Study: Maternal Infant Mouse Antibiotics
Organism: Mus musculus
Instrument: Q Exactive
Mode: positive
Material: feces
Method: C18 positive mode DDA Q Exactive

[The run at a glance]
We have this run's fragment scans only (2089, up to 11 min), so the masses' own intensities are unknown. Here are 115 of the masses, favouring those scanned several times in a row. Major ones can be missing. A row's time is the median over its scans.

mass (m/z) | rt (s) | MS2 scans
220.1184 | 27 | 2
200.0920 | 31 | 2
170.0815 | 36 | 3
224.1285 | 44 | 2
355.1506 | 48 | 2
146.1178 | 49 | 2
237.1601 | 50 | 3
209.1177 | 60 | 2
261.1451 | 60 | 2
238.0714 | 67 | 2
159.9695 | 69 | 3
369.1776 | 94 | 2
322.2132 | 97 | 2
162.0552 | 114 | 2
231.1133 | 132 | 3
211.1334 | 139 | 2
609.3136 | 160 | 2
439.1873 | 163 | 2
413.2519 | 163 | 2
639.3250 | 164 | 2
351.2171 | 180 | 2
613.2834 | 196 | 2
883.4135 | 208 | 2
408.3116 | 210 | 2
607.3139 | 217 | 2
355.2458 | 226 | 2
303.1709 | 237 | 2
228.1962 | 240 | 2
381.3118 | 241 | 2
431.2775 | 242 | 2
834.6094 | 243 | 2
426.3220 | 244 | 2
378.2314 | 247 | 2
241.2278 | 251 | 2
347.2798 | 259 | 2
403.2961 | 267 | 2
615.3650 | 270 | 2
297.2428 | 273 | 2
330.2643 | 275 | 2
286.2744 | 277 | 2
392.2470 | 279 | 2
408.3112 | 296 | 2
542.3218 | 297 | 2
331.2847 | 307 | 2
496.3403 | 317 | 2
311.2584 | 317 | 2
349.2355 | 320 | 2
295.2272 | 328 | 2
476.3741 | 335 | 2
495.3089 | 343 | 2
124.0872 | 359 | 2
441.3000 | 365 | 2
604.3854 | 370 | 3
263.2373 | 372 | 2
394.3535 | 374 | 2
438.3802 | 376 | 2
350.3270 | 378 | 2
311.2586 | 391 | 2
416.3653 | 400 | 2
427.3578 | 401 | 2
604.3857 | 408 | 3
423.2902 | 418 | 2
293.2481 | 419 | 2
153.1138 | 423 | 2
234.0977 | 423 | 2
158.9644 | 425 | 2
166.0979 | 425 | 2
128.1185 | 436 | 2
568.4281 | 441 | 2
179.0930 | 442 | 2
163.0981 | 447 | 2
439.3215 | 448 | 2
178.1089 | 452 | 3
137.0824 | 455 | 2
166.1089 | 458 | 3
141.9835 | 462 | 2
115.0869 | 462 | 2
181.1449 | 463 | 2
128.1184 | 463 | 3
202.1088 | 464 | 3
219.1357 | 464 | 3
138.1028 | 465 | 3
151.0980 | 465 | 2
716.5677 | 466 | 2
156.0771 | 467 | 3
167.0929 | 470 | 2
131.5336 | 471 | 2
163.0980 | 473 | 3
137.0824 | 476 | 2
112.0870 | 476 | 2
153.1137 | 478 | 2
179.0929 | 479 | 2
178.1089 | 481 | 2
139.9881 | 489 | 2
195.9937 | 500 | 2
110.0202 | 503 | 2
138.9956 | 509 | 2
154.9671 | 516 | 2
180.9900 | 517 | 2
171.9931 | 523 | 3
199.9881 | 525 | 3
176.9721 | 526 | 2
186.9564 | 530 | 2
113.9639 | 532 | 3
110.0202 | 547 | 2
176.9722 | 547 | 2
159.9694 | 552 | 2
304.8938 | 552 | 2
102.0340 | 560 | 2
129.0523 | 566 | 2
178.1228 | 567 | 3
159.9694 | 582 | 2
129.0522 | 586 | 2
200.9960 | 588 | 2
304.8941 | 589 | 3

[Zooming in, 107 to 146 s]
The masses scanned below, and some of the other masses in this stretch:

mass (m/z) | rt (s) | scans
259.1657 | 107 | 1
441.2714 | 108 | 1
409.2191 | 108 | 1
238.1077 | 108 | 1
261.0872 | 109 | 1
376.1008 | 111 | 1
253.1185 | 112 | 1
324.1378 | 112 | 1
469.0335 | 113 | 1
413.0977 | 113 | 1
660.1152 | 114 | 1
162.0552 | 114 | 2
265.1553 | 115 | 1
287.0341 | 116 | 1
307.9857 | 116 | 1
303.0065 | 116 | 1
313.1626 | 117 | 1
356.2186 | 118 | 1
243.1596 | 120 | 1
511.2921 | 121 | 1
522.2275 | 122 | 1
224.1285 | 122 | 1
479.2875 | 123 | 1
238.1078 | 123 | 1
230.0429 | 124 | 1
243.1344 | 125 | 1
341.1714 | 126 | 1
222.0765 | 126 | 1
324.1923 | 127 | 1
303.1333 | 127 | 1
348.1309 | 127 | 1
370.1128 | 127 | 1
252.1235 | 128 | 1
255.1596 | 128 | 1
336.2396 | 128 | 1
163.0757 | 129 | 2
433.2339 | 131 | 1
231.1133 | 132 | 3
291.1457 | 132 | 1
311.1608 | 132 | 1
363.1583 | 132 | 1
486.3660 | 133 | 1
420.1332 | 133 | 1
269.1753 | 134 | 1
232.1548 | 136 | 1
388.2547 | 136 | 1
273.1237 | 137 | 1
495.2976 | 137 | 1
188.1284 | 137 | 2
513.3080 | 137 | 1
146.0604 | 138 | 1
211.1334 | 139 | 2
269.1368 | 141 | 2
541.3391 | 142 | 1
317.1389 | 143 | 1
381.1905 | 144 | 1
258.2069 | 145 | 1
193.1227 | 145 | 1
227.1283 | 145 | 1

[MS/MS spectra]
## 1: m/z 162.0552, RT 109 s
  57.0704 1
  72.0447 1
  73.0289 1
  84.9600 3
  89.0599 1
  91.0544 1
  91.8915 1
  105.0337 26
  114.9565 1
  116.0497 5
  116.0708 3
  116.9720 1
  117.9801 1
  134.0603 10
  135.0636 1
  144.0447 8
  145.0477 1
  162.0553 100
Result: C9H8NO2+; most likely C9H7NO2 as [M+H]+. No structure assigned.
Peak assignments: 162.0553: precursor; 144.0447: C9H6NO+; 134.0603: C8H8NO+; 116.0497: C8H6N+; 105.0337: C7H5O+

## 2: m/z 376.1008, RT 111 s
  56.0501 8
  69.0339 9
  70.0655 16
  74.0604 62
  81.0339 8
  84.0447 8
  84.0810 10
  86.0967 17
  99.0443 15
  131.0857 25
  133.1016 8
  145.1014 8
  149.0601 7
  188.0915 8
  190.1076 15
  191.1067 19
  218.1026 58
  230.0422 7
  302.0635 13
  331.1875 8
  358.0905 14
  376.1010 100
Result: Tentative composition C16H19NNaO8+. This ion alone may not settle the call.
Peak assignments: 376.1010: precursor; 358.0905: C16H17NNaO7+; 302.0635: C13H13NNaO6+; 230.0422: C10H9NNaO4+; 218.1026: C9H16NO5+; 191.1067: C12H15O2+; 190.1076: C8H16NO4+; 188.0915: C8H14NO4+; 149.0601: C9H9O2+; 145.1014: C11H13+; 133.1016: C10H13+; 131.0857: C10H11+; 99.0443: C5H7O2+; 86.0967: C5H12N+; 84.0810: C5H10N+; 84.0447: C4H6NO+; 81.0339: C5H5O+; 74.0604: C3H8NO+; 70.0655: C4H8N+; 69.0339: C4H5O+; 56.0501: C3H6N+

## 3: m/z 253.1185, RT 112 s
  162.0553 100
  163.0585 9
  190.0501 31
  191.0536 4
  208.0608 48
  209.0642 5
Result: C12H17N2O4+; most likely C12H13NO4 as [M+NH4]+. No structure assigned.
Peak assignments: 208.0608: C10H10NO4+; 190.0501: C10H8NO3+; 162.0553: C9H8NO2+

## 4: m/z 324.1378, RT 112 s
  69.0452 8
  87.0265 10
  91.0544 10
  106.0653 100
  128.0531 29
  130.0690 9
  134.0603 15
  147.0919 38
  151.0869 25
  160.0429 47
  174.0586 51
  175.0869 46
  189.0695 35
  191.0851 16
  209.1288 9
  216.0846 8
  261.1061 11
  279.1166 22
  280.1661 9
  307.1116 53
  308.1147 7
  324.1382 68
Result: Likely CC1(C)SC(CNC(=O)C(N)c2ccccc2)NC1C(=O)O (C15H21N3O3S, [M+H]+).
Ranked candidates for C15H21N3O3S [M+H]+: 71% CC1(C)SC(CNC(=O)C(N)c2ccccc2)NC1C(=O)O; 29% none of these
Peak assignments: 324.1382: precursor; 307.1116: C15H19N2O3S+; 280.1661: C14H22N3O3+; 279.1166: C14H19N2O2S+; 261.1061: C14H17N2OS+; 216.0846: C13H14NS+; 209.1288: C11H17N2O2+; 191.0851: C7H15N2O2S+ (piece *NCC1NC(C(=O)O)C(C)(C)S1); 189.0695: C7H13N2O2S+ (piece *NCC1NC(C(=O)O)C(C)(C)S1); 175.0869: C10H11N2O+; 174.0586: C7H12NO2S+ (piece *CC1NC(C(=O)O)C(C)(C)S1); 160.0429: C6H10NO2S+ (piece *C1NC(C(=O)O)C(C)(C)S1); 151.0869: C8H11N2O+ (piece *NC(=O)C(N)c1ccccc1); 147.0919: C9H11N2+; 134.0603: C8H8NO+ (piece *C(=O)C(N)c1ccccc1); 130.0690: C6H12NS+; 128.0531: C6H10NS+; 106.0653: C7H8N+ (piece *C(N)c1ccccc1); 91.0544: C7H7+ benzyl/tropylium; 87.0265: C4H7S+; 69.0452: C3H5N2+

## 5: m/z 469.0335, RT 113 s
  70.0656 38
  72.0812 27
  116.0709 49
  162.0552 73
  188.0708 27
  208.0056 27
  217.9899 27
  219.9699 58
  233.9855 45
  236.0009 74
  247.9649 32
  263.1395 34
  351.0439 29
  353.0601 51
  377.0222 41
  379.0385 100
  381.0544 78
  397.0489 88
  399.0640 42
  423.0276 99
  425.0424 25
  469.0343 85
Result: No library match. No formula scored well. Losses from the precursor: CH2O2 to 423.0276. Small ions: 116.0709 C5H10NO2+, 72.0812 C4H10N+, 70.0656 C4H8N+. Commonly read as 70.0656 (proline immonium), though other structures fit.

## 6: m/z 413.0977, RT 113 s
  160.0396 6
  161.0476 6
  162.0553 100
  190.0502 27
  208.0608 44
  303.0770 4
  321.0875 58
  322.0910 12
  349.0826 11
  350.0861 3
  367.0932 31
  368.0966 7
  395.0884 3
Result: Tentative composition C20H17N2O8+.
Peak assignments: 367.0932: C19H15N2O6+; 349.0826: C19H13N2O5+; 321.0875: C18H13N2O4+; 208.0608: C10H10NO4+; 190.0502: C10H8NO3+; 162.0553: C9H8NO2+; 160.0396: C9H6NO2+

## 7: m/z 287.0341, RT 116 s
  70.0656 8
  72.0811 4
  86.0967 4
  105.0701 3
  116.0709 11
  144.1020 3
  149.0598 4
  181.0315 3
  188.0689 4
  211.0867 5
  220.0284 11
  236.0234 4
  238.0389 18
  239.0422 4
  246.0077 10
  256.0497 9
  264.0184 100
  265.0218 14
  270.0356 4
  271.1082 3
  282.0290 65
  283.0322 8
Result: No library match. No formula scored well. Small ions: 70.0656 C4H8N+.

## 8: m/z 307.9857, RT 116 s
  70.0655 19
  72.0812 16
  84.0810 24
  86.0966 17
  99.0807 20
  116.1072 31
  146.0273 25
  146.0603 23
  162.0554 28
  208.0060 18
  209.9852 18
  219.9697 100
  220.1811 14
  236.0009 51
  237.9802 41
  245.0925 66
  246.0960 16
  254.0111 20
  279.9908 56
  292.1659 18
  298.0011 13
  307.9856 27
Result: Reads as iron adduct ion (FeC11H10NO6+). This scan alone may not settle the call.

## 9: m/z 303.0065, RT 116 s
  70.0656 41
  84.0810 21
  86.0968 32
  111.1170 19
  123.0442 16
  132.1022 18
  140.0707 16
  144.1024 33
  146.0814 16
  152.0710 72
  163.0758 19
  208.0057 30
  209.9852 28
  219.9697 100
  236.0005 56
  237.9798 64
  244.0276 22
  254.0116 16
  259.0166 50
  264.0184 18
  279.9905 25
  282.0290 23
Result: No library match. No formula scored well. Losses from the precursor: CO2 to 259.0166. Small ions: 86.0968 C5H12N+, 84.0810 C5H10N+, 70.0656 C4H8N+. Commonly read as 86.0968 (leucine or isoleucine immonium), 84.0810 (lysine or pipecolate immonium), 70.0656 (proline immonium), though other structures fit.

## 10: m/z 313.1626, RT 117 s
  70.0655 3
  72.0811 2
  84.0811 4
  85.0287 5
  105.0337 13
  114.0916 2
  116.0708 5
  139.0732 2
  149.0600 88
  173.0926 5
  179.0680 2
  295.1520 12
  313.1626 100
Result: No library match. Candidate ion formulas, none certain: C14H26NaO6+, score 0.15. Losses from the precursor: H2O to 295.1520. Small ions: 116.0708 C5H10NO2+, 85.0287 C4H5O2+.

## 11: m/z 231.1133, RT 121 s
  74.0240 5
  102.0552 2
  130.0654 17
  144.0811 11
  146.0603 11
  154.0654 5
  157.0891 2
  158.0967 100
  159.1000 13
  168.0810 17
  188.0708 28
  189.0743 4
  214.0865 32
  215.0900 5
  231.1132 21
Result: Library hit: Tetrahydroharman-3-carboxylic acid; C13H14N2O2; [M+H]+; CC1NC(C(=O)O)Cc2c1[nH]c1ccccc21.
Peak assignments: 231.1132: precursor; 214.0865: C13H12NO2+; 188.0708: C11H10NO2+; 168.0810: C12H10N+; 158.0967: C11H12N+; 154.0654: C11H8N+; 146.0603: C9H8NO+; 144.0811: C10H10N+; 130.0654: C9H8N+ indolylmethyl (quinolinium); 102.0552: C4H8NO2+; 74.0240: C2H4NO2+

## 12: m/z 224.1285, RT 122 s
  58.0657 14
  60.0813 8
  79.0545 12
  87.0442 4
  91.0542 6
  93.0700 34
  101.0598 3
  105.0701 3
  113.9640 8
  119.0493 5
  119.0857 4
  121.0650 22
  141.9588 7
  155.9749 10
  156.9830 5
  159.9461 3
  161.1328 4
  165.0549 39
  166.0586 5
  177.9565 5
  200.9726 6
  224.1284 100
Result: Composition C12H18NO3+; not identified further.
Peak assignments: 224.1284: precursor; 165.0549: C9H9O3+; 121.0650: C8H9O+; 119.0857: C9H11+; 119.0493: C8H7O+; 105.0701: C8H9+; 101.0598: C5H9O2+; 93.0700: C7H9+; 91.0542: C7H7+; 87.0442: C4H7O2+; 79.0545: C6H7+; 60.0813: C3H10N+; 58.0657: C3H8N+

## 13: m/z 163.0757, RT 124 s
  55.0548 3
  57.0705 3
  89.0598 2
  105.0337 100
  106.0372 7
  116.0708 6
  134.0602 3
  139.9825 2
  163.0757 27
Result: Composition C10H11O2+; not identified further.
Ranked candidates for C10H10O2 [M+H]+: 30% Benzoylacetone, CC(=O)CC(=O)c1ccccc1; 10% Allyl benzoate, C=CCOC(=O)c1ccccc1; 60% none of these
Peak assignments: 163.0757: precursor; 105.0337: C7H5O+

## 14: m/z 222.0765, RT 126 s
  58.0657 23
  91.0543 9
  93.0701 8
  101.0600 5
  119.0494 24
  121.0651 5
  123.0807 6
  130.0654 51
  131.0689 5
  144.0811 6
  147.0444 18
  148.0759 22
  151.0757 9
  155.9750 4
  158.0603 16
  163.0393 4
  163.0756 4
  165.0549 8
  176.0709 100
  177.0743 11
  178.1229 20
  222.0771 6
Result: C11H12NO4+; most likely C11H11NO4 as [M+H]+. No structure assigned.
Peak assignments: 222.0771: precursor; 176.0709: C10H10NO2+; 165.0549: C9H9O3+; 163.0756: C10H11O2+; 163.0393: C9H7O3+; 158.0603: C10H8NO+; 151.0757: C9H11O2+; 148.0759: C9H10NO+; 147.0444: C9H7O2+; 144.0811: C10H10N+; 130.0654: C9H8N+; 123.0807: C8H11O+; 121.0651: C8H9O+; 119.0494: C8H7O+; 101.0600: C5H9O2+; 93.0701: C7H9+; 91.0543: C7H7+; 58.0657: C3H8N+

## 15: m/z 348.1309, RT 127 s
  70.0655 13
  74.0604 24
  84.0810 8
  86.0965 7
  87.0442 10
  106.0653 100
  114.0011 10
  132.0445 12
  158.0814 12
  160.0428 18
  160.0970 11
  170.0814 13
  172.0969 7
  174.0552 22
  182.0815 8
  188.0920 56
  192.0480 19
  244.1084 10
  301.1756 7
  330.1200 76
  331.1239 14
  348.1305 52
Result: Precursor ion composition C15H18N5O5+; no structure assigned.
Peak assignments: 348.1305: precursor; 330.1200: C15H16N5O4+; 244.1084: C13H14N3O2+; 188.0920: C8H14NO4+; 182.0815: C9H12NO3+; 174.0552: C10H8NO2+; 172.0969: C8H14NO3+; 170.0814: C8H12NO3+; 160.0970: C7H14NO3+; 158.0814: C7H12NO3+; 132.0445: C8H6NO+; 106.0653: C7H8N+; 87.0442: C4H7O2+; 86.0965: C5H12N+; 84.0810: C5H10N+; 74.0604: C3H8NO+; 70.0655: C4H8N+

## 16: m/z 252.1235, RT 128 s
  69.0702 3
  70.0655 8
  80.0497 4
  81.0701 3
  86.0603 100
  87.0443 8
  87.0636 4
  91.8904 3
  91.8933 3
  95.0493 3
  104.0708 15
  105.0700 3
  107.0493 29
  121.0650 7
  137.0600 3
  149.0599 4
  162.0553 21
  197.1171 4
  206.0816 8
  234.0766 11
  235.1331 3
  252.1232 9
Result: C13H18NO4+; most likely C13H17NO4 as [M+H]+. No structure assigned. Likely class: Carboxylic acids and derivatives.
Ranked candidates for C13H17NO4 [M+H]+: 20% O=C(O)CCCNC(=O)CCc1ccc(O)cc1 (in silico); 80% none of these
Peak assignments: 252.1232: precursor; 206.0816: C11H12NO3+; 197.1171: C11H17O3+; 162.0553: C9H8NO2+; 121.0650: C8H9O+; 107.0493: C7H7O+; 104.0708: C4H10NO2+; 87.0443: C4H7O2+; 86.0603: C4H8NO+; 70.0655: C4H8N+

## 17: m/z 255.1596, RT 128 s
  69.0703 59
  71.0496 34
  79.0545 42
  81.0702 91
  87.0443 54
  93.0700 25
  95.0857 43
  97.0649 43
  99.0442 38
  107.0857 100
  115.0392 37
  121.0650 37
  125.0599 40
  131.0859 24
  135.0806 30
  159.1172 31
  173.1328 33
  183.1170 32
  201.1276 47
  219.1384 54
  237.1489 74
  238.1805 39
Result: Composition C14H23O4+; not identified further.
Peak assignments: 237.1489: C14H21O3+; 219.1384: C14H19O2+; 201.1276: C14H17O+; 183.1170: C14H15+; 173.1328: C13H17+; 159.1172: C12H15+; 135.0806: C9H11O+; 131.0859: C10H11+; 125.0599: C7H9O2+; 121.0650: C8H9O+; 115.0392: C5H7O3+; 107.0857: C8H11+; 99.0442: C5H7O2+; 97.0649: C6H9O+; 95.0857: C7H11+; 93.0700: C7H9+; 87.0443: C4H7O2+; 81.0702: C6H9+; 79.0545: C6H7+; 71.0496: C4H7O+; 69.0703: C5H9+

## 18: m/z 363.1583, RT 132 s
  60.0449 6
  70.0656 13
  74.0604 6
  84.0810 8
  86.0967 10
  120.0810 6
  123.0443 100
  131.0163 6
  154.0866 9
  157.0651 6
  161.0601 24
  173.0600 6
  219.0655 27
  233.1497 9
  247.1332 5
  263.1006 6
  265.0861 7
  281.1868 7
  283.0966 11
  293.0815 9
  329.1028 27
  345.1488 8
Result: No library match. Candidate ion formulas, none certain: C15H27N2O6S+, score 0.28. Small ions: 154.0866 C8H12NO2+, 123.0443 C7H7O2+, 120.0810 C8H10N+, 86.0967 C5H12N+, 84.0810 C5H10N+, 74.0604 C3H8NO+, 70.0656 C4H8N+, 60.0449 C2H6NO+.

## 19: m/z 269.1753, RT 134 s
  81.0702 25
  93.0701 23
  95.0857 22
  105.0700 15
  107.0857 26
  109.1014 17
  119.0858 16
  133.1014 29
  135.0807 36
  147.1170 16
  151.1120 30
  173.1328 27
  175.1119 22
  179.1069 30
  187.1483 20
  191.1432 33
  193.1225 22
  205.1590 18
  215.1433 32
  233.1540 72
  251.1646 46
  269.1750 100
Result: Composition C15H25O4+; not identified further.
Peak assignments: 269.1750: precursor; 251.1646: C15H23O3+; 233.1540: C15H21O2+; 215.1433: C15H19O+; 205.1590: C14H21O+; 193.1225: C12H17O2+; 191.1432: C13H19O+; 187.1483: C14H19+; 179.1069: C11H15O2+; 175.1119: C12H15O+; 173.1328: C13H17+; 151.1120: C10H15O+; 147.1170: C11H15+; 135.0807: C9H11O+; 133.1014: C10H13+; 119.0858: C9H11+; 109.1014: C8H13+; 107.0857: C8H11+; 105.0700: C8H9+; 95.0857: C7H11+; 93.0701: C7H9+; 81.0702: C6H9+

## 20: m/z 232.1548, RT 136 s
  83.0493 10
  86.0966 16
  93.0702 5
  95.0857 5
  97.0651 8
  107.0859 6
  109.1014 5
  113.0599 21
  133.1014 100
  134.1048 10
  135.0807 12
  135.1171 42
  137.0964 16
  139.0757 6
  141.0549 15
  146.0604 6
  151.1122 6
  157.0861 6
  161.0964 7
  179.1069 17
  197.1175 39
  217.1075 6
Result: Composition C11H22NO4+; not identified further.
Peak assignments: 197.1175: C11H17O3+; 179.1069: C11H15O2+; 161.0964: C11H13O+; 157.0861: C8H13O3+; 151.1122: C10H15O+; 139.0757: C8H11O2+; 137.0964: C9H13O+; 135.1171: C10H15+; 135.0807: C9H11O+; 133.1014: C10H13+; 113.0599: C6H9O2+; 109.1014: C8H13+; 107.0859: C8H11+; 97.0651: C6H9O+; 95.0857: C7H11+; 93.0702: C7H9+; 83.0493: C5H7O+

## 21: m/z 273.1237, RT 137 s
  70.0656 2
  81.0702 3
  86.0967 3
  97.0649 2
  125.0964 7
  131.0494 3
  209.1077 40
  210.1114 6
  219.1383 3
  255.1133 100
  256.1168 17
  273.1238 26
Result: C15H17N2O3+; most likely C15H16N2O3 as [M+H]+. No structure assigned.
Peak assignments: 273.1238: precursor; 255.1133: C15H15N2O2+; 209.1077: C14H13N2+; 125.0964: C8H13O+

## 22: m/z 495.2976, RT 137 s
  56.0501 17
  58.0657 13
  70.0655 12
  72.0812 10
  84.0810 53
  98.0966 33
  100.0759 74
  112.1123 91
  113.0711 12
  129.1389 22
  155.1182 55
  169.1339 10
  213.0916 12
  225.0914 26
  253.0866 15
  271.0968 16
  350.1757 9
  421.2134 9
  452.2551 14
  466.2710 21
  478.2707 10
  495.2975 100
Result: C28H39N4O4+; most likely C28H38N4O4 as [M+H]+. No structure assigned. Likely class: Macrolactams.
Ranked candidates for C28H38N4O4 [M+H]+: 17% O=C1CC2NCCCNCCCCN(CCCN1)C(=O)CCc1ccc(O)c(c1)Oc1ccc2cc1 (in silico); 3% O=C1CC2NCCCNCCCCN(CCCN1)C(=O)C(Cc1ccc(O)cc1)c1cc2ccc1O (in silico); 80% none of these
Peak assignments: 495.2975: precursor; 478.2707: C28H36N3O4+; 466.2710: C27H36N3O4+; 452.2551: C26H34N3O4+; 421.2134: C25H29N2O4+; 350.1757: C22H24NO3+; 271.0968: C16H15O4+; 253.0866: C16H13O3+; 225.0914: C15H13O2+; 213.0916: C14H13O2+; 169.1339: C9H17N2O+; 155.1182: C8H15N2O+; 129.1389: C7H17N2+; 113.0711: C5H9N2O+; 112.1123: C7H14N+; 100.0759: C5H10NO+; 98.0966: C6H12N+; 84.0810: C5H10N+; 72.0812: C4H10N+; 70.0655: C4H8N+; 58.0657: C3H8N+; 56.0501: C3H6N+

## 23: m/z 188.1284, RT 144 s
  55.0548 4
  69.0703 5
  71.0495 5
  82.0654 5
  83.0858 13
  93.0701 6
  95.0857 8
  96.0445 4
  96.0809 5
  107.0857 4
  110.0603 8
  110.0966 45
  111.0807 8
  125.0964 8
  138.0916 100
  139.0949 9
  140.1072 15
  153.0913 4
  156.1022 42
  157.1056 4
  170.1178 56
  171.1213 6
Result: C9H18NO3+; most likely C9H17NO3 as [M+H]+. No structure assigned.
Peak assignments: 170.1178: C9H16NO2+; 156.1022: C8H14NO2+; 153.0913: C9H13O2+; 140.1072: C8H14NO+; 138.0916: C8H12NO+; 125.0964: C8H13O+; 111.0807: C7H11O+; 110.0966: C7H12N+; 110.0603: C6H8NO+; 107.0857: C8H11+; 96.0809: C6H10N+; 96.0445: C5H6NO+; 95.0857: C7H11+; 93.0701: C7H9+; 83.0858: C6H11+; 82.0654: C5H8N+; 71.0495: C4H7O+; 69.0703: C5H9+; 55.0548: C4H7+

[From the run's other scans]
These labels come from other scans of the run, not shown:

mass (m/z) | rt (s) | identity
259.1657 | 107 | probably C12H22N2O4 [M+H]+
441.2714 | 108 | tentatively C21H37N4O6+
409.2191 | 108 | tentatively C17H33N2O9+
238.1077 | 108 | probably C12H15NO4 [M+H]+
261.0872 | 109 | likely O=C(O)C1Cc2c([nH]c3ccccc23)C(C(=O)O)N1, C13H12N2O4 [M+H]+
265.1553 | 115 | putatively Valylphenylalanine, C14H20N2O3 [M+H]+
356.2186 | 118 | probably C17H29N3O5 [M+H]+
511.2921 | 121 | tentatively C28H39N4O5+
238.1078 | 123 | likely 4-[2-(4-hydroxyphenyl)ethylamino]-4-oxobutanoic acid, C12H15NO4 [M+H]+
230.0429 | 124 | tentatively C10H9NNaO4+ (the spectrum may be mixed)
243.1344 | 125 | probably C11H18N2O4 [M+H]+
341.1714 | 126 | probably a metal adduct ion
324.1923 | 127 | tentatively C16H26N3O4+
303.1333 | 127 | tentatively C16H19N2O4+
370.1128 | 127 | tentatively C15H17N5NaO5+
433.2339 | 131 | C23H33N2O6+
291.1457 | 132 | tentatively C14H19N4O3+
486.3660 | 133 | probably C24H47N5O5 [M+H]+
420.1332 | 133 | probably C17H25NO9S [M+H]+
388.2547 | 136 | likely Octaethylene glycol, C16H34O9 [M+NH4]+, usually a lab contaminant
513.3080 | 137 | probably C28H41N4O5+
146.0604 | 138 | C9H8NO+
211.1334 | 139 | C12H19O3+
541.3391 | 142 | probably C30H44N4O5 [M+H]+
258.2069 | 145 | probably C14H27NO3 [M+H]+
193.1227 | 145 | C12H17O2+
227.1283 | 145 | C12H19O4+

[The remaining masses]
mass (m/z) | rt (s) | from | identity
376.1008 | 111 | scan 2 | tentatively C16H19NNaO8+
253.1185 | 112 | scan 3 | probably C12H13NO4 [M+NH4]+
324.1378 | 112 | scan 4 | likely CC1(C)SC(CNC(=O)C(N)c2ccccc2)NC1C(=O)O, C15H21N3O3S [M+H]+
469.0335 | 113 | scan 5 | unlabelled
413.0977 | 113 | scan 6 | tentatively C20H17N2O8+
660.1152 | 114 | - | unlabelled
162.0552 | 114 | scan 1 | probably C9H7NO2 [M+H]+
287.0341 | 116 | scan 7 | unlabelled
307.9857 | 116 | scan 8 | probably an iron adduct ion
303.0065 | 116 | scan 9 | unlabelled
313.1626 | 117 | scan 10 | unlabelled
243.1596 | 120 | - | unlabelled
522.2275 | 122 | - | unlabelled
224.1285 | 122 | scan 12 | C12H18NO3+
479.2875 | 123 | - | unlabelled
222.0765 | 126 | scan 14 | probably C11H11NO4 [M+H]+
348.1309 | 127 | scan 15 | C15H18N5O5+
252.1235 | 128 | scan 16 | probably C13H17NO4 [M+H]+
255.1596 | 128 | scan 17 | C14H23O4+
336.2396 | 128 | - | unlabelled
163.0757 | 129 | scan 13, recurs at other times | C10H11O2+ (perhaps background, or a peak's tail)
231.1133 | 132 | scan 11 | putatively Tetrahydroharman-3-carboxylic acid, C13H14N2O2 [M+H]+
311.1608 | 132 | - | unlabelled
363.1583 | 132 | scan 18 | unlabelled
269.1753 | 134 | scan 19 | C15H25O4+
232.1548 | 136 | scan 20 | C11H22NO4+
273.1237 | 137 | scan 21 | probably C15H16N2O3 [M+H]+
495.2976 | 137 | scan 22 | probably C28H38N4O4 [M+H]+
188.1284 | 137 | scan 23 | probably C9H17NO3 [M+H]+
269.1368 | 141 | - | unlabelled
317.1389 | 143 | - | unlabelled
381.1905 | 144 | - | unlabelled